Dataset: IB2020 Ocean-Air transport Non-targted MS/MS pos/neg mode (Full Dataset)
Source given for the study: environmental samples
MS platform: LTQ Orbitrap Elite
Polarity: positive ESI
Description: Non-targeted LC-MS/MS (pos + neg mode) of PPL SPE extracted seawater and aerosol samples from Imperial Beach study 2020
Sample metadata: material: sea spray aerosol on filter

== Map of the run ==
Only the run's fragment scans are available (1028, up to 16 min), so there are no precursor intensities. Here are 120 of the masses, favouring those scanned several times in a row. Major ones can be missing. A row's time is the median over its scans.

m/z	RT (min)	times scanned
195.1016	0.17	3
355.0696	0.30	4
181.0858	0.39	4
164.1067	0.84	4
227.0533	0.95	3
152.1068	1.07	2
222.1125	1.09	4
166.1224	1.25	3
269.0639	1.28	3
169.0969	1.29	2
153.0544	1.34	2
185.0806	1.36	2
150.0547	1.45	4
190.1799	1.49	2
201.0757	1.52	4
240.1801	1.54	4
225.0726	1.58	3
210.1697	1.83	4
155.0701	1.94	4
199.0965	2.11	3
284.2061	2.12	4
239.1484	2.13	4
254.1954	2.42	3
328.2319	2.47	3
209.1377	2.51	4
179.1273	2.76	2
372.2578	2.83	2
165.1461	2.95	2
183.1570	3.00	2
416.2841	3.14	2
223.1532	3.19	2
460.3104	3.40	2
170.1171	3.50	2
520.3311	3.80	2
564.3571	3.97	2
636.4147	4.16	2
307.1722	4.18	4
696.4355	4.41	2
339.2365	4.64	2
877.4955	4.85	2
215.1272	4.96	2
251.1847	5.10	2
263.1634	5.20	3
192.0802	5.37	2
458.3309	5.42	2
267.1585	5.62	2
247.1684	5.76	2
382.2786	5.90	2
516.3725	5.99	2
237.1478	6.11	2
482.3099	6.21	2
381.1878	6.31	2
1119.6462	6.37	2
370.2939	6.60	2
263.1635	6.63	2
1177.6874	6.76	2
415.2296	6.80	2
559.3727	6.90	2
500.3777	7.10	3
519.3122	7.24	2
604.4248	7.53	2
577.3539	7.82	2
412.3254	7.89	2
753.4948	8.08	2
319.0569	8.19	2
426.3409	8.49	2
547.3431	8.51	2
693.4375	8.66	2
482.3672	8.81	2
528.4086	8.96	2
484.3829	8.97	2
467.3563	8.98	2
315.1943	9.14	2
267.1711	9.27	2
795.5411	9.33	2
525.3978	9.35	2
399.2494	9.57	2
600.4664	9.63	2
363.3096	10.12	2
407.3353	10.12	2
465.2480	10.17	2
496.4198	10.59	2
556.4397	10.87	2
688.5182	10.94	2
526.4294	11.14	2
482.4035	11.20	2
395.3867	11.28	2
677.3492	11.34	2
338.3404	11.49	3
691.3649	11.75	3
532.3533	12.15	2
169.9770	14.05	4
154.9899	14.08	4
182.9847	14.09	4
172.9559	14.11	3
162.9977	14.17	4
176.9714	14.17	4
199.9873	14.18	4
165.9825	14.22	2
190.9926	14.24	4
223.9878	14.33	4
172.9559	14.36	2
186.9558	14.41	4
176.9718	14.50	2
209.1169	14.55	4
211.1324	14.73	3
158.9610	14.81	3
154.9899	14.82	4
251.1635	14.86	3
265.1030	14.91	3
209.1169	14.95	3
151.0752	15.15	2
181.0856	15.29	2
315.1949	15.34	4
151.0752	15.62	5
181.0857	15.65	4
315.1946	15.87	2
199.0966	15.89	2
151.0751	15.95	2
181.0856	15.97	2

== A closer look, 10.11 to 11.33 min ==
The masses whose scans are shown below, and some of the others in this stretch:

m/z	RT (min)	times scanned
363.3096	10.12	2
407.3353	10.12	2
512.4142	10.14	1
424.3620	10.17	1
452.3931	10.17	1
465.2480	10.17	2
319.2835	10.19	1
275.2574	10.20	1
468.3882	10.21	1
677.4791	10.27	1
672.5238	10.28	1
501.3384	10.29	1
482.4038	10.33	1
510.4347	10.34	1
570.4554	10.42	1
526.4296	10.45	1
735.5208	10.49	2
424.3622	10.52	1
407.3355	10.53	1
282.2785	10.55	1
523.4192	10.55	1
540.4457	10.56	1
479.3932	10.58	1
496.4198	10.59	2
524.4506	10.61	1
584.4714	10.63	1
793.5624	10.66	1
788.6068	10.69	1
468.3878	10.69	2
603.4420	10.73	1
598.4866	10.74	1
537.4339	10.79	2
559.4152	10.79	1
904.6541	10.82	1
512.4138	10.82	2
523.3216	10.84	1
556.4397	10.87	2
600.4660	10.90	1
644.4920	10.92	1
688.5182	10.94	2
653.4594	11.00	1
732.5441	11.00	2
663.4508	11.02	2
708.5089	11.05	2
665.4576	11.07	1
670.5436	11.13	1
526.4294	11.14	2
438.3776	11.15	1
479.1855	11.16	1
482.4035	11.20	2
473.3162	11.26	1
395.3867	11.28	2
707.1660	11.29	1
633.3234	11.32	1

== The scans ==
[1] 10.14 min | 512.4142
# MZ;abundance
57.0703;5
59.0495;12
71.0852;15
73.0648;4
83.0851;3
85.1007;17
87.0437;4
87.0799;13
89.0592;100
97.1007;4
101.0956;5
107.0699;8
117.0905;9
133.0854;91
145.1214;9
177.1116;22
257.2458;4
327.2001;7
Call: Tentatively Dodecylheptaglycol, CCCCCCCCCCCCOCCOCCOCCOCCOCCOCCOCCO or a related isomer (C26H54O8, [M+NH4]+). (p = 0.67). Likely class: Organooxygen compounds.
Peak formulas, by exact mass: 327.2001: C14H31O8+ | 177.1116: C8H17O4+ | 145.1214: C8H17O2+ | 133.0854: C6H13O3+ | 117.0905: C6H13O2+ | 107.0699: C4H11O3+ | 101.0956: C6H13O+ | 89.0592: C4H9O2+ | 87.0799: C5H11O+ | 87.0437: C4H7O2+ | 85.1007: C6H13+ | 71.0852: C5H11+ | 59.0495: C3H7O+ | 57.0703: C4H9+

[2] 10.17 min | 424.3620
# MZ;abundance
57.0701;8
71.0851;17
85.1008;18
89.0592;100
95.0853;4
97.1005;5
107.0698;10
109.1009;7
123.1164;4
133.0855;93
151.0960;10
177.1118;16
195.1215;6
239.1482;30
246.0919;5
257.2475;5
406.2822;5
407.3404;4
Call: Likely Laureth-5, CCCCCCCCCCCCOCCOCCOCCOCCOCCO or a close isomer (C22H46O6, [M+NH4]+). (p = 0.79). Likely class: Organooxygen compounds.
Peak formulas, by exact mass: 239.1482: C10H23O6+ | 195.1215: C8H19O5+ | 151.0960: C6H15O4+ | 123.1164: C9H15+ | 109.1009: C8H13+ | 107.0698: C4H11O3+ | 97.1005: C7H13+ | 95.0853: C7H11+ | 85.1008: C6H13+ | 71.0851: C5H11+ | 57.0701: C4H9+

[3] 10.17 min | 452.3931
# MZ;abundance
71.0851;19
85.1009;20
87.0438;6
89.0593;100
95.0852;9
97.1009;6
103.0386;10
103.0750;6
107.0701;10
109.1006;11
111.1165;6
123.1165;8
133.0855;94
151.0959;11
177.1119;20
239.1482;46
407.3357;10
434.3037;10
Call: Likely CCCCCCCCCCCCCCOCCOCCOCCOCCOCCO or a close isomer (C24H50O6, [M+NH4]+). (p = 0.71). Likely class: Organooxygen compounds.
Peak formulas, by exact mass: 407.3357: C22H47O6+ loss of C2H7N | 239.1482: C10H23O6+ | 151.0959: C6H15O4+ | 123.1165: C9H15+ | 111.1165: C8H15+ | 109.1006: C8H13+ | 107.0701: C4H11O3+ | 103.0750: C5H11O2+ | 103.0386: C4H7O3+ | 97.1009: C7H13+ | 95.0852: C7H11+ | 87.0438: C4H7O2+ | 85.1009: C6H13+ | 71.0851: C5H11+

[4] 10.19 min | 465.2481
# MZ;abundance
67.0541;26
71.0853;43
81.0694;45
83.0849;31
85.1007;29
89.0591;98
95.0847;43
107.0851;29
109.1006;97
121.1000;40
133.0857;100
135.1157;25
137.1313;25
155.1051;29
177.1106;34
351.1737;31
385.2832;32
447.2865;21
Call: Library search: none. No confident formula. Fragments with one fitting formula: 133.0857 C6H13O3+, 109.1006 C8H13+, 107.0851 C8H11+, 95.0847 C7H11+, 89.0591 C4H9O2+, 85.1007 C6H13+, 83.0849 C6H11+, 81.0694 C6H9+, 71.0853 C5H11+, 67.0541 C5H7+. Often a marker: 133.0857 (polyethylene glycol unit), 89.0591 (polyethylene glycol unit); isomers are possible.

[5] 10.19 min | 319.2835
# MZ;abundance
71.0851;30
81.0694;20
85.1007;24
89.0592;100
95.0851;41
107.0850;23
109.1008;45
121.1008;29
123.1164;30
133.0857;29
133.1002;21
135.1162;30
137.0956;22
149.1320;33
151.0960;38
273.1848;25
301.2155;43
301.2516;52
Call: Tentatively Triethylene Glycol Monododecyl Ether, CCCCCCCCCCCCOCCOCCOCCO or a related isomer (C18H38O4, [M+H]+). (p = 0.52).
Peak formulas, by exact mass: 151.0960: C6H15O4+ | 149.1320: C11H17+ | 137.0956: C9H13O+ | 135.1162: C10H15+ | 133.1002: C10H13+ | 123.1164: C9H15+ | 121.1008: C9H13+ | 109.1008: C8H13+ | 107.0850: C8H11+ | 95.0851: C7H11+ | 85.1007: C6H13+ | 81.0694: C6H9+ | 71.0851: C5H11+

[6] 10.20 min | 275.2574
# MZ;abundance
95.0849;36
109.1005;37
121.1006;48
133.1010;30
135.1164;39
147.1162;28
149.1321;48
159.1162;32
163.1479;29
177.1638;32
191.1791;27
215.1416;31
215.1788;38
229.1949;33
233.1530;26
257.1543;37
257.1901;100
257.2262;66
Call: Ion formula C16H35O3+; adduct and structure open. This scan alone may not settle the call.

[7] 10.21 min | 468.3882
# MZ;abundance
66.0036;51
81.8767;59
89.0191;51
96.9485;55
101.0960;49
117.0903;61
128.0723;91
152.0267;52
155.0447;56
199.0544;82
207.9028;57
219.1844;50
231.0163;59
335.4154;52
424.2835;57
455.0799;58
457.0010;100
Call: Ion formula C24H54NO7+; adduct and structure open. This scan alone may not settle the call.

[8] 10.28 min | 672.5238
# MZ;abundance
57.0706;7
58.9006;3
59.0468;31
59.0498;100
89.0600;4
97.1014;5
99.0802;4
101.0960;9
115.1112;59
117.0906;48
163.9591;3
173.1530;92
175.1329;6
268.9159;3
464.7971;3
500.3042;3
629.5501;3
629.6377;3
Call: Likely formula C34H70O11 ([M+NH4]+, ion C34H74NO11+). (p = 0.83). Likely class: Organooxygen compounds.
Chance of each structure for C34H70O11 [M+NH4]+: CCCCOC(C)COC(C)COC(C)COC(C)COC(C)COC(C)COC(C)COC(C)COC(C)COC(C)CO 0.23 | CCCCOCC(C)OCC(C)OCC(C)OCC(C)OCC(C)OCC(C)OCC(C)OCC(C)OCC(C)OCC(C)O (in silico) 0.15 | not listed 0.62
Peak formulas, by exact mass: 175.1329: C9H19O3+ | 173.1530: C10H21O2+ | 117.0906: C6H13O2+ | 115.1112: C7H15O+ | 101.0960: C6H13O+ | 99.0802: C6H11O+ | 97.1014: C7H13+ | 89.0600: C4H9O2+ | 59.0498: C3H7O+ | 57.0706: C4H9+

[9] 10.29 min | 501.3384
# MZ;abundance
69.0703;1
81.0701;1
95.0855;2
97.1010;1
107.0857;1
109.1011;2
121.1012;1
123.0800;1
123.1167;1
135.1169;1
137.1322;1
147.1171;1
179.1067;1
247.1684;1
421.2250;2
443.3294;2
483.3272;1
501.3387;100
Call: Ion formula probably C25H50NaO8+. This scan alone may not settle the call. (p = 0.89).
Chance of each structure for C25H50O8 [M+Na]+: CCCCCCCCCCCCCOCCOCCOCCOCCOCCOCC(=O)O 0.11 | not listed 0.89
Peak formulas, by exact mass: 501.3387: precursor | 483.3272: C25H48NaO7+ loss of H2O | 247.1684: C16H23O2+ | 179.1067: C11H15O2+ | 147.1171: C11H15+ | 137.1322: C10H17+ | 135.1169: C10H15+ | 123.1167: C9H15+ | 123.0800: C8H11O+ | 121.1012: C9H13+ | 109.1011: C8H13+ | 107.0857: C8H11+ | 97.1010: C7H13+ | 95.0855: C7H11+ | 81.0701: C6H9+ | 69.0703: C5H9+

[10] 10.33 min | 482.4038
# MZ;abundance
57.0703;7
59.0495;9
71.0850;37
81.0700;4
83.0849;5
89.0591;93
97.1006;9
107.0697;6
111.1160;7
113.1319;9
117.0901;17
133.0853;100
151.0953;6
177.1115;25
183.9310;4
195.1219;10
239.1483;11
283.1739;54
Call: Likely formula C25H52O7 ([M+NH4]+, ion C25H56NO7+). (p = 0.95). Likely class: Organooxygen compounds.
Peak formulas, by exact mass: 283.1739: C12H27O7+ | 239.1483: C10H23O6+ | 195.1219: C8H19O5+ | 151.0953: C6H15O4+ | 117.0901: C6H13O2+ | 113.1319: C8H17+ | 111.1160: C8H15+ | 107.0697: C4H11O3+ | 97.1006: C7H13+ | 83.0849: C6H11+ | 71.0850: C5H11+ | 59.0495: C3H7O+ | 57.0703: C4H9+

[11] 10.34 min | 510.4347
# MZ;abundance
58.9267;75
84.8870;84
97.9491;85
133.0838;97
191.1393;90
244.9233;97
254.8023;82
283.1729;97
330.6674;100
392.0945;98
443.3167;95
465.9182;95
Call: Ion formula C27H60NO7+; adduct and structure open. This scan alone may not settle the call.

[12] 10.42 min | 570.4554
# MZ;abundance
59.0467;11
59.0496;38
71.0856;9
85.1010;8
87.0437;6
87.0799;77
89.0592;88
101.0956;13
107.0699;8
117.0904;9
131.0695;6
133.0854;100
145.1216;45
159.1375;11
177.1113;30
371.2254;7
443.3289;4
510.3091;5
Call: Likely formula C29H60O9 ([M+NH4]+, ion C29H64NO9+). (p = 0.97). Likely class: Organooxygen compounds.
Chance of each structure for C29H60O9 [M+NH4]+: CCCCCCCCCCCCCOCCOCCOCCOCCOCCOCCOCCOCCO 0.07 | CCCCCCCCCCCOCC(C)OCC(C)OCCOCCOCCOCCOCCOCCO 0.05 | CCCCCCCCCCOCC(C)OCC(C)OCC(C)OCCOCCOCCOCCOCCO (in silico) 0.03 | not listed 0.85
Peak formulas, by exact mass: 371.2254: C16H35O9+ | 177.1113: C8H17O4+ | 159.1375: C9H19O2+ | 145.1216: C8H17O2+ | 133.0854: C6H13O3+ | 131.0695: C6H11O3+ | 117.0904: C6H13O2+ | 107.0699: C4H11O3+ | 101.0956: C6H13O+ | 89.0592: C4H9O2+ | 87.0799: C5H11O+ | 87.0437: C4H7O2+ | 85.1010: C6H13+ | 71.0856: C5H11+ | 59.0496: C3H7O+

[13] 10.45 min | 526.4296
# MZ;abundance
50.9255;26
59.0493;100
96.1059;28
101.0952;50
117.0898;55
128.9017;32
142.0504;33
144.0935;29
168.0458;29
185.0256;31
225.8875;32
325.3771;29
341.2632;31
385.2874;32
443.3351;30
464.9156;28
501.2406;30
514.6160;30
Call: Ion formula C27H60NO8+; adduct and structure open. This scan alone may not settle the call.

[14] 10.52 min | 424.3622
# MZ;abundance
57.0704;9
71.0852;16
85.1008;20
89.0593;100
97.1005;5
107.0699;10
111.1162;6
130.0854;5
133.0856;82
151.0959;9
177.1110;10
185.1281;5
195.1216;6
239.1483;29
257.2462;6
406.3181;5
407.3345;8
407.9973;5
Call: Tentatively Laureth-5, CCCCCCCCCCCCOCCOCCOCCOCCOCCO or a related isomer (C22H46O6, [M+NH4]+). (p = 0.68).
Peak formulas, by exact mass: 407.3345: C22H47O6+ loss of NH3 | 239.1483: C10H23O6+ | 195.1216: C8H19O5+ | 151.0959: C6H15O4+ | 111.1162: C8H15+ | 107.0699: C4H11O3+ | 97.1005: C7H13+ | 85.1008: C6H13+ | 71.0852: C5H11+ | 57.0704: C4H9+

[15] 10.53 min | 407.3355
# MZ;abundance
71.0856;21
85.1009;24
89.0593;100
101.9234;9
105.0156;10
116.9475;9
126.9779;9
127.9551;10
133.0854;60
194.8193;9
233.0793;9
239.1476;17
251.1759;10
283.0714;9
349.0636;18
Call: Appears at about the same time as scan 14, and the two masses fit one molecule, C22H46O6, as [M+NH4]+ there and [M+H]+ here. Tentatively Laureth-5, CCCCCCCCCCCCOCCOCCOCCOCCOCCO or a related isomer (C22H46O6, [M+H]+). This ion alone may not settle the call. (p = 0.54).
Peak formulas, by exact mass: 239.1476: C10H23O6+ | 85.1009: C6H13+ | 71.0856: C5H11+

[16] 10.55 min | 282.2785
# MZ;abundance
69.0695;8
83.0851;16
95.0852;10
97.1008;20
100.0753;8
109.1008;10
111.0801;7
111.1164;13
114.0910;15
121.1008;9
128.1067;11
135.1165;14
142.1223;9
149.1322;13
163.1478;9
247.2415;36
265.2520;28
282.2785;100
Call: Tentatively the lipid FA 18:1 amide (C18H35NO, [M+H]+). (p = 0.51).
Peak formulas, by exact mass: 282.2785: precursor | 265.2520: C18H33O+ loss of NH3 | 247.2415: C18H31+ loss of H2O + NH3 | 149.1322: C11H17+ | 142.1223: C8H16NO+ | 135.1165: C10H15+ | 128.1067: C7H14NO+ | 121.1008: C9H13+ | 114.0910: C6H12NO+ | 111.1164: C8H15+ | 111.0801: C7H11O+ | 109.1008: C8H13+ | 100.0753: C5H10NO+ | 97.1008: C7H13+ | 95.0852: C7H11+ | 83.0851: C6H11+ | 69.0695: C5H9+

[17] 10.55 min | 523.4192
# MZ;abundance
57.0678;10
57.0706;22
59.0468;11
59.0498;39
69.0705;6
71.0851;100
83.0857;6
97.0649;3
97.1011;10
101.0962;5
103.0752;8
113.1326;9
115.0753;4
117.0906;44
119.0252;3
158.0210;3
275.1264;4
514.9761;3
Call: Ion formula probably C28H59O8+. (p = 0.62).
Peak formulas, by exact mass: 117.0906: C6H13O2+ | 115.0753: C6H11O2+ | 113.1326: C8H17+ | 103.0752: C5H11O2+ | 101.0962: C6H13O+ | 97.1011: C7H13+ | 83.0857: C6H11+ | 71.0851: C5H11+ | 69.0705: C5H9+ | 59.0498: C3H7O+ | 57.0706: C4H9+

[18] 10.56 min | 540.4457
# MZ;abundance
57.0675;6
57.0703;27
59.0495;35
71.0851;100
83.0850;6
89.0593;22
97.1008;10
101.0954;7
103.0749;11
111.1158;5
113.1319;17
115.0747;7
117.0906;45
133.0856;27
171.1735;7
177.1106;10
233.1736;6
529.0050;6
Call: Tentatively CCCCCCCCCCCCOCC(C)OCC(C)OCCOCCOCCOCCOCCO or a related isomer (C28H58O8, [M+NH4]+). (p = 0.51). Likely class: Organooxygen compounds.
Peak formulas, by exact mass: 233.1736: C12H25O4+ | 171.1735: C11H23O+ | 117.0906: C6H13O2+ | 115.0747: C6H11O2+ | 113.1319: C8H17+ | 111.1158: C8H15+ | 103.0749: C5H11O2+ | 101.0954: C6H13O+ | 97.1008: C7H13+ | 83.0850: C6H11+ | 71.0851: C5H11+ | 59.0495: C3H7O+ | 57.0703: C4H9+

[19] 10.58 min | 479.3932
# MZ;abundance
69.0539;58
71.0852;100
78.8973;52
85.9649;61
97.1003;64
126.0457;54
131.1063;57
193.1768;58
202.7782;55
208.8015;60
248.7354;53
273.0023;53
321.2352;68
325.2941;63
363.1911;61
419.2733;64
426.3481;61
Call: Ion formula C26H55O7+; adduct and structure open. This scan alone may not settle the call.

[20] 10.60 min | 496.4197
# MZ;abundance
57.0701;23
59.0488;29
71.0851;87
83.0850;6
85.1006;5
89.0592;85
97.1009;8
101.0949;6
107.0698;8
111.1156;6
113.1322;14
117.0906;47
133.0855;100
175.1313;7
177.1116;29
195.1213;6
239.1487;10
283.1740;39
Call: Likely formula C26H54O7 ([M+NH4]+, ion C26H58NO7+). (p = 0.98). Likely class: Organooxygen compounds.
Chance of each structure for C26H54O7 [M+NH4]+: 3,6,9,12,15,18-Hexaoxadotriacontan-1-ol, CCCCCCCCCCCCCCOCCOCCOCCOCCOCCOCCO 0.24 | not listed 0.76
Peak formulas, by exact mass: 283.1740: C12H27O7+ | 239.1487: C10H23O6+ | 195.1213: C8H19O5+ | 175.1313: C9H19O3+ | 117.0906: C6H13O2+ | 113.1322: C8H17+ | 111.1156: C8H15+ | 107.0698: C4H11O3+ | 101.0949: C6H13O+ | 97.1009: C7H13+ | 85.1006: C6H13+ | 83.0850: C6H11+ | 71.0851: C5H11+ | 59.0488: C3H7O+ | 57.0701: C4H9+

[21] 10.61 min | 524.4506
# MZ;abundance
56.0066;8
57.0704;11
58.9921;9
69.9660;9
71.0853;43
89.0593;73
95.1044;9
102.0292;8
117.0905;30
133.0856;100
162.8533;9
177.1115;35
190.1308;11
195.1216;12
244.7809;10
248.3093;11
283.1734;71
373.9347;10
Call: Likely formula C28H58O7 ([M+NH4]+, ion C28H62NO7+). (p = 0.89).
Chance of each structure for C28H58O7 [M+NH4]+: CCCCCCCCCCCCCCCCOCCOCCOCCOCCOCCOCCO 0.26 | CCCCCCCCCCCCCCC(C)OCCOCCOCCOCCOCCOCCO (in silico) 0.04 | not listed 0.70
Peak formulas, by exact mass: 283.1734: C12H27O7+ | 195.1216: C8H19O5+ | 117.0905: C6H13O2+ | 71.0853: C5H11+ | 57.0704: C4H9+

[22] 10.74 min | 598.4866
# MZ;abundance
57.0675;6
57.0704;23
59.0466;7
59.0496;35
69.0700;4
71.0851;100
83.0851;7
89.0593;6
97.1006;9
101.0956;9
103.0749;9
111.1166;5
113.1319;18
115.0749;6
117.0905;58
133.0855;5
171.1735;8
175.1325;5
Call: Likely formula C31H64O9 ([M+NH4]+, ion C31H68NO9+). (p = 0.94). Likely class: Organooxygen compounds.
Peak formulas, by exact mass: 175.1325: C9H19O3+ | 171.1735: C11H23O+ | 117.0905: C6H13O2+ | 115.0749: C6H11O2+ | 113.1319: C8H17+ | 111.1166: C8H15+ | 103.0749: C5H11O2+ | 101.0956: C6H13O+ | 97.1006: C7H13+ | 83.0851: C6H11+ | 71.0851: C5H11+ | 69.0700: C5H9+ | 59.0496: C3H7O+ | 57.0704: C4H9+

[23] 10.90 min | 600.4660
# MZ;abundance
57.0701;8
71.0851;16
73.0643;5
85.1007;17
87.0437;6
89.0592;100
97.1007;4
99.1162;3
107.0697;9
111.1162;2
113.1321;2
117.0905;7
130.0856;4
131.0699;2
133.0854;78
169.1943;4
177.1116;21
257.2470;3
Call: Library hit: Polidocanol; C30H62O10; [M+NH4]+; C(COCCOCCOCCOCCOCCOCCCCCCCCCCCC)OCCOCCOCCO. Chain, branch and double-bond positions are not determined.
Peak formulas, by exact mass: 257.2470: C16H33O2+ | 177.1116: C8H17O4+ | 169.1943: C12H25+ | 133.0854: C6H13O3+ | 131.0699: C6H11O3+ | 117.0905: C6H13O2+ | 113.1321: C8H17+ | 111.1162: C8H15+ | 107.0697: C4H11O3+ | 99.1162: C7H15+ | 97.1007: C7H13+ | 89.0592: C4H9O2+ | 87.0437: C4H7O2+ | 85.1007: C6H13+ | 73.0643: C4H9O+ | 71.0851: C5H11+ | 57.0701: C4H9+

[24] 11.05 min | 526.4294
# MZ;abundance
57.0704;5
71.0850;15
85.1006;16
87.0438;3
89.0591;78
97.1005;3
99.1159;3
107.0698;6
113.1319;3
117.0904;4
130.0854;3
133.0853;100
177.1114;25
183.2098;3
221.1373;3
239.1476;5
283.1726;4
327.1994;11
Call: Likely formula C27H56O8 ([M+NH4]+, ion C27H60NO8+). (p = 0.96). Likely class: Organooxygen compounds.
Chance of each structure for C27H56O8 [M+NH4]+: CCCCCCCCCCCCCOCCOCCOCCOCCOCCOCCOCCO 0.19 | CCCCCCCCCCCC(C)OCCOCCOCCOCCOCCOCCOCCO (in silico) 0.10 | not listed 0.71
Peak formulas, by exact mass: 327.1994: C14H31O8+ | 239.1476: C10H23O6+ | 117.0904: C6H13O2+ | 107.0698: C4H11O3+ | 85.1006: C6H13+ | 71.0850: C5H11+ | 57.0704: C4H9+

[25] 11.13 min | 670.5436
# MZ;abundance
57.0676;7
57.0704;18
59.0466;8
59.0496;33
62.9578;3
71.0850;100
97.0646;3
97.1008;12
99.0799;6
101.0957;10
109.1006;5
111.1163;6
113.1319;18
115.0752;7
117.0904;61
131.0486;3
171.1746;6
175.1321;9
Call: Likely formula C35H72O10 ([M+NH4]+, ion C35H76NO10+). (p = 0.94). Likely class: Organooxygen compounds.
Chance of each structure for C35H72O10 [M+NH4]+: CCCCCCCCOCC(C)OCC(C)OCC(C)OCC(C)OCC(C)OCC(C)OCC(C)OCC(C)OCC(C)O (in silico) 0.16 | not listed 0.84
Peak formulas, by exact mass: 175.1321: C9H19O3+ | 171.1746: C11H23O+ | 117.0904: C6H13O2+ | 115.0752: C6H11O2+ | 113.1319: C8H17+ | 111.1163: C8H15+ | 109.1006: C8H13+ | 101.0957: C6H13O+ | 99.0799: C6H11O+ | 97.1008: C7H13+ | 71.0850: C5H11+ | 59.0496: C3H7O+ | 57.0704: C4H9+

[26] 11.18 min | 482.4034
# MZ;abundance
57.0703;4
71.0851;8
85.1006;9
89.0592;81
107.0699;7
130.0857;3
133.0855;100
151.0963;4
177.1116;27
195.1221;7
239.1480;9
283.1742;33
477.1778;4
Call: Likely formula C25H52O7 ([M+NH4]+, ion C25H56NO7+). (p = 0.88). Likely class: Organooxygen compounds.
Chance of each structure for C25H52O7 [M+NH4]+: CCCCCCCCCCCCCOCCOCCOCCOCCOCCOCCO 0.27 | CCCCCCCCCCCC(C)OCCOCCOCCOCCOCCOCCO (in silico) 0.08 | not listed 0.65
Peak formulas, by exact mass: 283.1742: C12H27O7+ | 239.1480: C10H23O6+ | 195.1221: C8H19O5+ | 151.0963: C6H15O4+ | 107.0699: C4H11O3+ | 85.1006: C6H13+ | 71.0851: C5H11+ | 57.0703: C4H9+

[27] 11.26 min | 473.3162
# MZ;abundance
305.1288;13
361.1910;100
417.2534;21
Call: Ion formula probably C29H46O3P+. (p = 0.72). Likely class: Benzene and substituted derivatives.
Peak formulas, by exact mass: 417.2534: C25H38O3P+ loss of C4H8 | 361.1910: C21H30O3P+ | 305.1288: C17H22O3P+

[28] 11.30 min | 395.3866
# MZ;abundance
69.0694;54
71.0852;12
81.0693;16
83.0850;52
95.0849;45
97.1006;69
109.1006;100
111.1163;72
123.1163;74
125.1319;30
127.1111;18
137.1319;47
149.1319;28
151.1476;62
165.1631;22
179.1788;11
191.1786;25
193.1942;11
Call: Likely formula C26H50O2 ([M+H]+, ion C26H51O2+). (p = 0.81).
Peak formulas, by exact mass: 193.1942: C14H25+ | 191.1786: C14H23+ | 179.1788: C13H23+ | 165.1631: C12H21+ | 151.1476: C11H19+ | 149.1319: C11H17+ | 137.1319: C10H17+ | 127.1111: C8H15O+ | 125.1319: C9H17+ | 123.1163: C9H15+ | 111.1163: C8H15+ | 109.1006: C8H13+ | 97.1006: C7H13+ | 95.0849: C7H11+ | 83.0850: C6H11+ | 81.0693: C6H9+ | 71.0852: C5H11+ | 69.0694: C5H9+

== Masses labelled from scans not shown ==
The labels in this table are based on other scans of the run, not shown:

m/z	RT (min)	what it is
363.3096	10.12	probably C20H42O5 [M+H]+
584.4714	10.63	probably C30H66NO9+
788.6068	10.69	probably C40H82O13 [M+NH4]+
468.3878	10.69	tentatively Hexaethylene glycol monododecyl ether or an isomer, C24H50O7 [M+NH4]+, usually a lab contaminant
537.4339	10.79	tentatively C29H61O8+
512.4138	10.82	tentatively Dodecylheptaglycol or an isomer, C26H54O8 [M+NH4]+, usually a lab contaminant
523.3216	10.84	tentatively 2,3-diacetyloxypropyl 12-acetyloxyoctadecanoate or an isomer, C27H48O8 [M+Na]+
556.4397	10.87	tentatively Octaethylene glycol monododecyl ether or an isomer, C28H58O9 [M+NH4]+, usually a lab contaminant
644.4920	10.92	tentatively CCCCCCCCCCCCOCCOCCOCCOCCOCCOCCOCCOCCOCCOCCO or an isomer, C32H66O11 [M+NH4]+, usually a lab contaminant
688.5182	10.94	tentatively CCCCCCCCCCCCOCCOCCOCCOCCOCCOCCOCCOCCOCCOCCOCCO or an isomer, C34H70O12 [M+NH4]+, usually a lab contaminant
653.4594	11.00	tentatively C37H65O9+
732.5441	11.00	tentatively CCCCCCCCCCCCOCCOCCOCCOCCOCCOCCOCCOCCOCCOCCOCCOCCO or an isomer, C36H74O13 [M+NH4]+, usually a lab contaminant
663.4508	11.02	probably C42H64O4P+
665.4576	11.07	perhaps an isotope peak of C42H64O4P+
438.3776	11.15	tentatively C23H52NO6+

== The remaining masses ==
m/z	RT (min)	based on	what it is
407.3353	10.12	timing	probably [M+H]+ of the molecule that gives 424.3620 (likely Laureth-5 or an isomer), usually a lab contaminant
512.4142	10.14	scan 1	tentatively Dodecylheptaglycol or an isomer, C26H54O8 [M+NH4]+, usually a lab contaminant
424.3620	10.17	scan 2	likely Laureth-5 or an isomer, C22H46O6 [M+NH4]+, usually a lab contaminant
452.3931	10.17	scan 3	likely CCCCCCCCCCCCCCOCCOCCOCCOCCOCCO or an isomer, C24H50O6 [M+NH4]+, usually a lab contaminant
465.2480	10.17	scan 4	unknown
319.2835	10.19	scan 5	tentatively Triethylene Glycol Monododecyl Ether or an isomer, C18H38O4 [M+H]+, usually a lab contaminant
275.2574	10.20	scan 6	probably C16H35O3+
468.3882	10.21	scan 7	probably C24H54NO7+, in a PEG-type series, so probably a contaminant
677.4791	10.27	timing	probably [M+Na]+ of the molecule that gives 672.5238 (C34H70O11)
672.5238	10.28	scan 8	probably C34H70O11 [M+NH4]+
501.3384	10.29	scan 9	tentatively C25H50NaO8+
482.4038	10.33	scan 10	probably C25H52O7 [M+NH4]+
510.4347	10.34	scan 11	probably C27H60NO7+
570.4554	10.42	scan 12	probably C29H60O9 [M+NH4]+
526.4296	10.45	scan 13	probably C27H60NO8+
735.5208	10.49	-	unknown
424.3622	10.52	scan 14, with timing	probably [M+NH4]+ of the molecule that gives 407.3355 (tentatively Laureth-5 or an isomer), usually a lab contaminant
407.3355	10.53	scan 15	tentatively Laureth-5 or an isomer, C22H46O6 [M+H]+, usually a lab contaminant
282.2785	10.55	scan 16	tentatively FA 18:1 amide, C18H35NO [M+H]+, usually a lab contaminant
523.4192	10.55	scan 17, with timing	probably [M+H]+ of the molecule that gives 540.4457 (tentatively CCCCCCCCCCCCOCC(C)OCC(C)OCCOCCOCCOCCOCCO or an isomer), usually a lab contaminant
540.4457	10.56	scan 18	tentatively CCCCCCCCCCCCOCC(C)OCC(C)OCCOCCOCCOCCOCCO or an isomer, C28H58O8 [M+NH4]+, usually a lab contaminant
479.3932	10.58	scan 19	probably C26H55O7+
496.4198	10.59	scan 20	probably C26H54O7 [M+NH4]+
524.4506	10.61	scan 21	probably C28H58O7 [M+NH4]+
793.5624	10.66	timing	probably [M+Na]+ of the molecule that gives 788.6068 (C40H82O13)
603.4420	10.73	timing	probably [M+Na]+ of the molecule that gives 598.4866 (C31H64O9)
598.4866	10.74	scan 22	probably C31H64O9 [M+NH4]+
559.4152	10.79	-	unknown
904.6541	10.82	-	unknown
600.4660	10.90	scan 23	putatively Polidocanol or an isomer, C30H62O10 [M+NH4]+, usually a lab contaminant
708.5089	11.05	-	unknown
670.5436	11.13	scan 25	probably C35H72O10 [M+NH4]+
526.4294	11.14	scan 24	probably C27H56O8 [M+NH4]+
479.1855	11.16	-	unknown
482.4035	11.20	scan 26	probably C25H52O7 [M+NH4]+
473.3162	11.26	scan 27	tentatively C29H46O3P+
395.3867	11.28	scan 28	probably C26H50O2 [M+H]+
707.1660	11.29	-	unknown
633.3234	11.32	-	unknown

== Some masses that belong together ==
- At 10.17 min, 2 masses probably come from one molecule, likely Laureth-5 or an isomer (C22H46O6), usually a lab contaminant: 424.3620 [M+NH4]+ and 407.3353 [M+H]+.
- At 10.28 min, 2 masses probably come from one molecule, C34H70O11: 672.5238 [M+NH4]+ and 677.4791 [M+Na]+.
- At 10.53 min, 2 masses probably come from one molecule, tentatively Laureth-5 or an isomer (C22H46O6), usually a lab contaminant: 407.3355 [M+H]+ and 424.3622 [M+NH4]+.
- At 10.56 min, 2 masses probably come from one molecule, tentatively CCCCCCCCCCCCOCC(C)OCC(C)OCCOCCOCCOCCOCCO or an isomer (C28H58O8), usually a lab contaminant: 540.4457 [M+NH4]+ and 523.4192 [M+H]+.
- At 10.69 min, 2 masses probably come from one molecule, C40H82O13: 788.6068 [M+NH4]+ and 793.5624 [M+Na]+.
- At 10.74 min, 2 masses probably come from one molecule, C31H64O9: 598.4866 [M+NH4]+ and 603.4420 [M+Na]+.